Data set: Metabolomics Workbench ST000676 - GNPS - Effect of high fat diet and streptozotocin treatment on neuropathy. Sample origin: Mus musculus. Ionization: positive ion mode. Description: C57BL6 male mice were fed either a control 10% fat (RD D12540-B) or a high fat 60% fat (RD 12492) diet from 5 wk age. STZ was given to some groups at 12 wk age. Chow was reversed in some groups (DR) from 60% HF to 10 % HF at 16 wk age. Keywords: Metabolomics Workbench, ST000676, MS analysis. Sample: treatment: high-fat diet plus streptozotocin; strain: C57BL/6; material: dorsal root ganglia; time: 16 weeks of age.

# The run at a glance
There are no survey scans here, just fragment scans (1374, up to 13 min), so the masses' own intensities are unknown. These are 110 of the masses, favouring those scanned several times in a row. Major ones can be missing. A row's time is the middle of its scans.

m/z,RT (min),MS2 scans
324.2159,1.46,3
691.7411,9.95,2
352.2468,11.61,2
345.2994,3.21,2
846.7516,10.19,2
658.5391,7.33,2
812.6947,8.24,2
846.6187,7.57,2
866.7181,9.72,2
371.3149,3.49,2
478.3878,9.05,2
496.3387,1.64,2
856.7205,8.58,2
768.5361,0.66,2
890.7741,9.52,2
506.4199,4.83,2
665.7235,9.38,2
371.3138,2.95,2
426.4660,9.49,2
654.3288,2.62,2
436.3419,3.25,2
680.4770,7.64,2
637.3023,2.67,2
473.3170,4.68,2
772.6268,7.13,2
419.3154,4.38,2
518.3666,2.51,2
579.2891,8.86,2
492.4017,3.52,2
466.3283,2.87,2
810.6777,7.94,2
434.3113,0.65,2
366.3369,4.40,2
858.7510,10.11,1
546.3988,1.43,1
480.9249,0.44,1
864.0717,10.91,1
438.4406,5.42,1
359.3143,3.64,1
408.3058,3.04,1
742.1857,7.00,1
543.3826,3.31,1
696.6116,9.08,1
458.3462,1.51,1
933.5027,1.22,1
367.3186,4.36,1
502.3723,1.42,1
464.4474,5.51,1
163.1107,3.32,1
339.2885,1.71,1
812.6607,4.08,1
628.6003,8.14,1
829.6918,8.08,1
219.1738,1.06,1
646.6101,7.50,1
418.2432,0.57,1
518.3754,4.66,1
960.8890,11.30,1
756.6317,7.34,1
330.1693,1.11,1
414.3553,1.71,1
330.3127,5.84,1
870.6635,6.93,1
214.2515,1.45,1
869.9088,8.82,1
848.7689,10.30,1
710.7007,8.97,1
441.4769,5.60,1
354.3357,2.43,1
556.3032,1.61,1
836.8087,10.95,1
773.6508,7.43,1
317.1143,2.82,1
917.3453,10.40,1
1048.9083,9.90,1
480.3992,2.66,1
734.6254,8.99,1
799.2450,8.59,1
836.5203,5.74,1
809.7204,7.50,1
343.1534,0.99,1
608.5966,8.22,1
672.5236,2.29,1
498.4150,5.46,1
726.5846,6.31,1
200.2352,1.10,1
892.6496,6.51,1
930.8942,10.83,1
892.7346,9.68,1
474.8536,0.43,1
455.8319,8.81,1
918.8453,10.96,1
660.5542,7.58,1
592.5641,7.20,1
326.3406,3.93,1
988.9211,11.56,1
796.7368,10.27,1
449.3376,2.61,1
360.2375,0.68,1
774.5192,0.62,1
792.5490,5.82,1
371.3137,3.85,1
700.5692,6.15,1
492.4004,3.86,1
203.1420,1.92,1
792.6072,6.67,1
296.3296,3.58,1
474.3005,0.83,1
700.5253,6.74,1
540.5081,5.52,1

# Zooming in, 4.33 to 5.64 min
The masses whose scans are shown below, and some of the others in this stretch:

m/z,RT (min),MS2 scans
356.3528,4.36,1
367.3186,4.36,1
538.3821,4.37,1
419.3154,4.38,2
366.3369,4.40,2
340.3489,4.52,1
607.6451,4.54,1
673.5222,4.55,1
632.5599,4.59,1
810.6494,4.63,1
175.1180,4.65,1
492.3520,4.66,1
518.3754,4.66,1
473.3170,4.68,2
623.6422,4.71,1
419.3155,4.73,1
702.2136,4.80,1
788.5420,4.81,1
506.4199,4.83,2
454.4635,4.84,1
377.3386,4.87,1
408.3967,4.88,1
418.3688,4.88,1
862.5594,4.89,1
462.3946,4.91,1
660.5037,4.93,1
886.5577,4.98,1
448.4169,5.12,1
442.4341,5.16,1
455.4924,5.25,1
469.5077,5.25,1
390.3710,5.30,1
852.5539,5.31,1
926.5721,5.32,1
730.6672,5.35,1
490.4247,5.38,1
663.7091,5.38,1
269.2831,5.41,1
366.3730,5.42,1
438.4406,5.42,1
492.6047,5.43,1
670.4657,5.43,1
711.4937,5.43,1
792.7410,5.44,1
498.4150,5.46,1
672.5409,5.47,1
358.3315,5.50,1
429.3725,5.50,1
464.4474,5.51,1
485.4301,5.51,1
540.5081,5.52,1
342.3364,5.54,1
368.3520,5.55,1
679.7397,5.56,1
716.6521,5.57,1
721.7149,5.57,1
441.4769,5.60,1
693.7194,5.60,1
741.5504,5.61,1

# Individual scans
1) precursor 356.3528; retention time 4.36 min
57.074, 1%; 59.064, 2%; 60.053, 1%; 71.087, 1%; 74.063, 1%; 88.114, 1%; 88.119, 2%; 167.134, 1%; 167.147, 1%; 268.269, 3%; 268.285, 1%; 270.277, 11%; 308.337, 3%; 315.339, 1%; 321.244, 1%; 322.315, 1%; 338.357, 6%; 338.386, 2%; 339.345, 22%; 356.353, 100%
Ion formula probably C22H46NO2+.

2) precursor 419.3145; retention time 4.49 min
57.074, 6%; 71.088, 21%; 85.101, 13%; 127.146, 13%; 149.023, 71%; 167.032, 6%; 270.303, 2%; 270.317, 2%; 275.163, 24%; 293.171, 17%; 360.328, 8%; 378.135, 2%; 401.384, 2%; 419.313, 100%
Likely formula C26H42O4 ([M+H]+, ion C26H43O4+). A better scan would help confirm this. Confidence 0.83.
Chance of each structure for C26H42O4 [M+H]+:
bis(4,5-dimethylheptyl) benzene-1,2-dicarboxylate, CCC(C)C(C)CCCOC(=O)c1ccccc1C(=O)OCCCC(C)C(C)CC 0.04
bis(3,4,4-trimethylhexyl) benzene-1,2-dicarboxylate, CCC(C)(C)C(C)CCOC(=O)c1ccccc1C(=O)OCCC(C)C(C)(C)CC 0.04
Bis(3,5,5-trimethylhexyl) phthalate, CC(CCOC(=O)c1ccccc1C(=O)OCCC(C)CC(C)(C)C)CC(C)(C)C 0.03
something else 0.89
Assigned peaks:
m/z 419.313 precursor
m/z 275.163 C17H23O3+ (C9H20O lost)
m/z 149.023 C8H5O3+
m/z 85.101 C6H13+

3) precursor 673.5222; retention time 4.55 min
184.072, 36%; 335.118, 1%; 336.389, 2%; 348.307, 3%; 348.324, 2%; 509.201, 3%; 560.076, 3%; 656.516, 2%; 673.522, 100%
Level 3: SM 32:2;O2 | C37H73N2O6P | [M+H]+.
Assigned peaks:
m/z 673.522 precursor
m/z 348.324 C23H42NO+
m/z 184.072 C5H15NO4P+

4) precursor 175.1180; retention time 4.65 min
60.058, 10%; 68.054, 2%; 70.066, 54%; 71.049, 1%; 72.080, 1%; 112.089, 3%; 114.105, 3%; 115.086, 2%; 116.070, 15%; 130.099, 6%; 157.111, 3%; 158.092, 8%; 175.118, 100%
Neutral formula C6H14N4O2 ([M+H]+); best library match Arginine, SMILES N=C(N)NCCCC(N)C(=O)O.
Assigned peaks:
m/z 175.118 precursor
m/z 158.092 C6H12N3O2+ (NH3 lost)
m/z 116.070 C5H10NO2+ (piece *CCCC(N)C(=O)O)
m/z 115.086 C5H11N2O+ (CH4N2O lost)
m/z 72.080 C4H10N+ (C2H5N3O2 lost)
m/z 71.049 C4H7O+ (C2H8N4O lost)

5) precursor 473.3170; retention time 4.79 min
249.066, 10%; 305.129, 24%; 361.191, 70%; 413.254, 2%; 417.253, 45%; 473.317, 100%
Ion formula probably C29H46O3P+. Confidence 0.72.
Assigned peaks:
m/z 473.317 precursor
m/z 417.253 C25H38O3P+ (C4H8 lost)
m/z 361.191 C21H30O3P+ (C8H16 lost)
m/z 305.129 C17H22O3P+ (C12H24 lost)
m/z 249.066 C13H14O3P+

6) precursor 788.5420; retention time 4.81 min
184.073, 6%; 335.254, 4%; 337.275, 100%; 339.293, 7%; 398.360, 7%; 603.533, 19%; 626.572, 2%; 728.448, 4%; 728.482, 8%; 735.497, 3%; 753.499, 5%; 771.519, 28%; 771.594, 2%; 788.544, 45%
Likely formula C42H75O10P ([M+NH4]+, ion C42H79NO10P+). Confidence 0.95.
Assigned peaks:
m/z 788.544 precursor
m/z 771.519 C42H76O10P+ (NH3 lost)
m/z 728.482 C39H71NO9P+ (C3H8O lost)
m/z 603.533 C39H71O4+ (C3H8NO6P lost)
m/z 398.360 C24H48NO3+
m/z 337.275 C21H37O3+
m/z 184.073 C5H15NO4P+

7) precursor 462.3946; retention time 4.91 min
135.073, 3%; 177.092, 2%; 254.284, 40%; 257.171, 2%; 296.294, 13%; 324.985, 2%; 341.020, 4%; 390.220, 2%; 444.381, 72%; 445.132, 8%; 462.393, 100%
Likely formula C29H51NO3 ([M+H]+, ion C29H52NO3+). Confidence 0.71.
Assigned peaks:
m/z 462.393 precursor
m/z 444.381 C29H50NO2+ (H2O lost)
m/z 296.294 C19H38NO+ (C10H14O2 lost)
m/z 254.284 C17H36N+

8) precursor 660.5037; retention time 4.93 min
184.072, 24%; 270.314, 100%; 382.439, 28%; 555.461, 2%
Tentative formulas, best first: C36H70NO9+, score 0.28.

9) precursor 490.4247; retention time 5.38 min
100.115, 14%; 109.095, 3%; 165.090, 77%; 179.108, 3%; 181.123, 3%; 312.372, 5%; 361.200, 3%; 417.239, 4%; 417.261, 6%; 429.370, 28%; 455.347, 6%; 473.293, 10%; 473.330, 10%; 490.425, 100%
Composition C31H56NO3+; not identified further. Confidence 0.92. Likely class: Prenol lipids. A better scan would help confirm this.
Assigned peaks:
m/z 490.425 precursor
m/z 429.370 C29H49O2+ (C2H7NO lost)
m/z 165.090 C10H13O2+

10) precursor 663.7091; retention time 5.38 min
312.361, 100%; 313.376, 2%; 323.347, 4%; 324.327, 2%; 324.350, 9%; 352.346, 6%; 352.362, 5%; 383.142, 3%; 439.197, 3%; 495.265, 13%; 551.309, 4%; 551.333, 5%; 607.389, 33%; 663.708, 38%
Ion formula probably C44H91N2O+. Confidence 0.65.
Assigned peaks:
m/z 663.708 precursor
m/z 312.361 C21H46N+

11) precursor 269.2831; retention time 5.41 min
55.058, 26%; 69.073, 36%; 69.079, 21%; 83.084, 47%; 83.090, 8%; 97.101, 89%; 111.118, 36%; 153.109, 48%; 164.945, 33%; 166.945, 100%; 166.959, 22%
Likely formula C18H36O ([M+H]+, ion C18H37O+).

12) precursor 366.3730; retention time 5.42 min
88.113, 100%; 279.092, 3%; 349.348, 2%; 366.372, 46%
Composition C24H48NO+; not identified further. A better scan would help confirm this.

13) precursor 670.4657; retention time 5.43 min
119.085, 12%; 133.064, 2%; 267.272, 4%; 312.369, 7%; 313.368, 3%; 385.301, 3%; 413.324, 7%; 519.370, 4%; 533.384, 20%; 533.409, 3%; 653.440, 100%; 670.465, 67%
Likely formula C40H60O7 ([M+NH4]+, ion C40H64NO7+). Confidence 0.79.
Assigned peaks:
m/z 670.465 precursor
m/z 653.440 C40H61O7+ (NH3 lost)
m/z 533.384 C32H53O6+ (C8H11NO lost)
m/z 413.324 C24H45O5+
m/z 119.085 C9H11+

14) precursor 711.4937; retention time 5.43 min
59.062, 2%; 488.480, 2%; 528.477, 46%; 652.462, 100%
Ion formula probably C42H67N2O7+. Another ion of the same compound would help confirm this.

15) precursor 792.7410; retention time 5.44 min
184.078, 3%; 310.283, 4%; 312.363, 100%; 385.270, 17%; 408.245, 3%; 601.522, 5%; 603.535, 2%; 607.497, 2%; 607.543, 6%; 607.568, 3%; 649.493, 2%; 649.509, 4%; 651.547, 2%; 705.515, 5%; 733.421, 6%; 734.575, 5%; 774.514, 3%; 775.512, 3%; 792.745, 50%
Ion formula probably C50H98NO5+. A better scan would help confirm this. Confidence 0.73.
Assigned peaks:
m/z 792.745 precursor
m/z 312.363 C21H46N+

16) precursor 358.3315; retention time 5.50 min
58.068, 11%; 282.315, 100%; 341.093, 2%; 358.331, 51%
Ion formula probably C21H44NO3+. Confidence 0.69.
Assigned peaks:
m/z 358.331 precursor
m/z 282.315 C19H40N+ (C2H4O3 lost)

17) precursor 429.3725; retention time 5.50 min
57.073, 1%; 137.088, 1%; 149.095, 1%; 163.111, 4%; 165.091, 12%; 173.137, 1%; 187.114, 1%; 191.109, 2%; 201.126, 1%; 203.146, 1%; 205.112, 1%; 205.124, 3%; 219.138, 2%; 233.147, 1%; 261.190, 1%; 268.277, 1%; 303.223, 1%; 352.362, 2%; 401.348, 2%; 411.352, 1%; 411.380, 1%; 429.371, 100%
Composition C29H49O2+; not identified further. A better scan would help confirm this. Confidence 0.93.
Assigned peaks:
m/z 429.371 precursor
m/z 219.138 C14H19O2+
m/z 201.126 C14H17O+
m/z 165.091 C10H13O2+
m/z 163.111 C11H15O+
m/z 149.095 C10H13O+

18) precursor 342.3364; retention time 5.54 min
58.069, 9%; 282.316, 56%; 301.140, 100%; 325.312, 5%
Ion formula probably C21H44NO2+.

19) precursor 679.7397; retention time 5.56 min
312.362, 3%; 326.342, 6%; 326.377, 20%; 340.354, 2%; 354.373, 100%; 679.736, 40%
Tentative formulas, best first: C45H95N2O+, score 0.38.

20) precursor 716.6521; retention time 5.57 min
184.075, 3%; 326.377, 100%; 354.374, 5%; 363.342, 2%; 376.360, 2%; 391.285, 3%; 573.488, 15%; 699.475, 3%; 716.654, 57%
Tentative formulas, best first: C46H86NO4+, score 0.87. If C46H86NO4+: fragment formulas: 573.488 C37H65O4+, 354.374 C23H48NO+, 326.377 C22H48N+.

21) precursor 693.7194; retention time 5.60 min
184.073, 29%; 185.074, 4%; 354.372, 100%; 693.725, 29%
Tentative formulas, best first: C45H93N2O2+, score 0.14.

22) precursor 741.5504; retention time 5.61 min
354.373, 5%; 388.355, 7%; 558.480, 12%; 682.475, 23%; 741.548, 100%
Likely formula C39H79N2O7P ([M+Na]+, ion C39H79N2NaO7P+). Confidence 0.83. Likely class: Sphingolipids.
Assigned peaks:
m/z 741.548 precursor
m/z 682.475 C36H70NNaO7P+ (C3H9N lost)
m/z 354.373 C23H48NO+

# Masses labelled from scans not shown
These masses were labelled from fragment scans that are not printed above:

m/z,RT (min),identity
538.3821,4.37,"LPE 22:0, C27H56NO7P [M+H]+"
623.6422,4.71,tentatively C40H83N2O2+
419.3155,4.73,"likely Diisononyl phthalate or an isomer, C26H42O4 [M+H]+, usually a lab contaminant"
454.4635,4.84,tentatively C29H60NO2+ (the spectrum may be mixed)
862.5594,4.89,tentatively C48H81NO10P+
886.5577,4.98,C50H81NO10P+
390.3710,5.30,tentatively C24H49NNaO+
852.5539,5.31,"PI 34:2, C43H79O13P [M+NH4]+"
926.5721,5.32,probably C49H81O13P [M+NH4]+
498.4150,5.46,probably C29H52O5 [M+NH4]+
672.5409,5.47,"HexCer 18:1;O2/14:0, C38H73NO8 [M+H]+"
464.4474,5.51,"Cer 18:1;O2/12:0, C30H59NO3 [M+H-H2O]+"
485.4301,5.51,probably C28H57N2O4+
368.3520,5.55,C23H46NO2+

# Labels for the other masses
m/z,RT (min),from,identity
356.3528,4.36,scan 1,tentatively C22H46NO2+
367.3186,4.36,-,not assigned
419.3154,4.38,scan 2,probably C26H42O4 [M+H]+
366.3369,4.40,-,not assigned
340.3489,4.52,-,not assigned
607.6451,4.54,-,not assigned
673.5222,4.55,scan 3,"SM 32:2;O2, C37H73N2O6P [M+H]+"
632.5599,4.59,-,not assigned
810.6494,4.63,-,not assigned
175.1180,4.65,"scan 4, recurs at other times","putatively Arginine, C6H14N4O2 [M+H]+ (perhaps background, or a peak's tail)"
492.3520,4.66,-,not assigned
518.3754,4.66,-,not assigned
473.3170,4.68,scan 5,tentatively C29H46O3P+
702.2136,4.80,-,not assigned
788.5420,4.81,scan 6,probably C42H75O10P [M+NH4]+
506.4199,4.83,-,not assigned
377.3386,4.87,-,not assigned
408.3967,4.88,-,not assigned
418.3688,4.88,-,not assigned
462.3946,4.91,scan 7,probably C29H51NO3 [M+H]+
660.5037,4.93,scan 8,not assigned
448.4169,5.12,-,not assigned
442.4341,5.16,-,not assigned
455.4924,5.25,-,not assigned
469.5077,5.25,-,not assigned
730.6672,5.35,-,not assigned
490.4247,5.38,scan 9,probably C31H56NO3+
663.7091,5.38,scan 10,tentatively C44H91N2O+
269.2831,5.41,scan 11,probably C18H36O [M+H]+
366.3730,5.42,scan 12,probably C24H48NO+
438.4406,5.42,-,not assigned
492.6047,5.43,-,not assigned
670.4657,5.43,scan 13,probably C40H60O7 [M+NH4]+
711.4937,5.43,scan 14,tentatively C42H67N2O7+
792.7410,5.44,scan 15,tentatively C50H98NO5+
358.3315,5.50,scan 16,tentatively C21H44NO3+
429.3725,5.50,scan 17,probably C29H49O2+
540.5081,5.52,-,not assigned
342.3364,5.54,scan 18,tentatively C21H44NO2+
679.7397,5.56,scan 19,not assigned
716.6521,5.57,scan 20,not assigned
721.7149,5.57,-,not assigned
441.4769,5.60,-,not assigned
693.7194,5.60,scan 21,not assigned
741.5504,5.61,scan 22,probably C39H79N2O7P [M+Na]+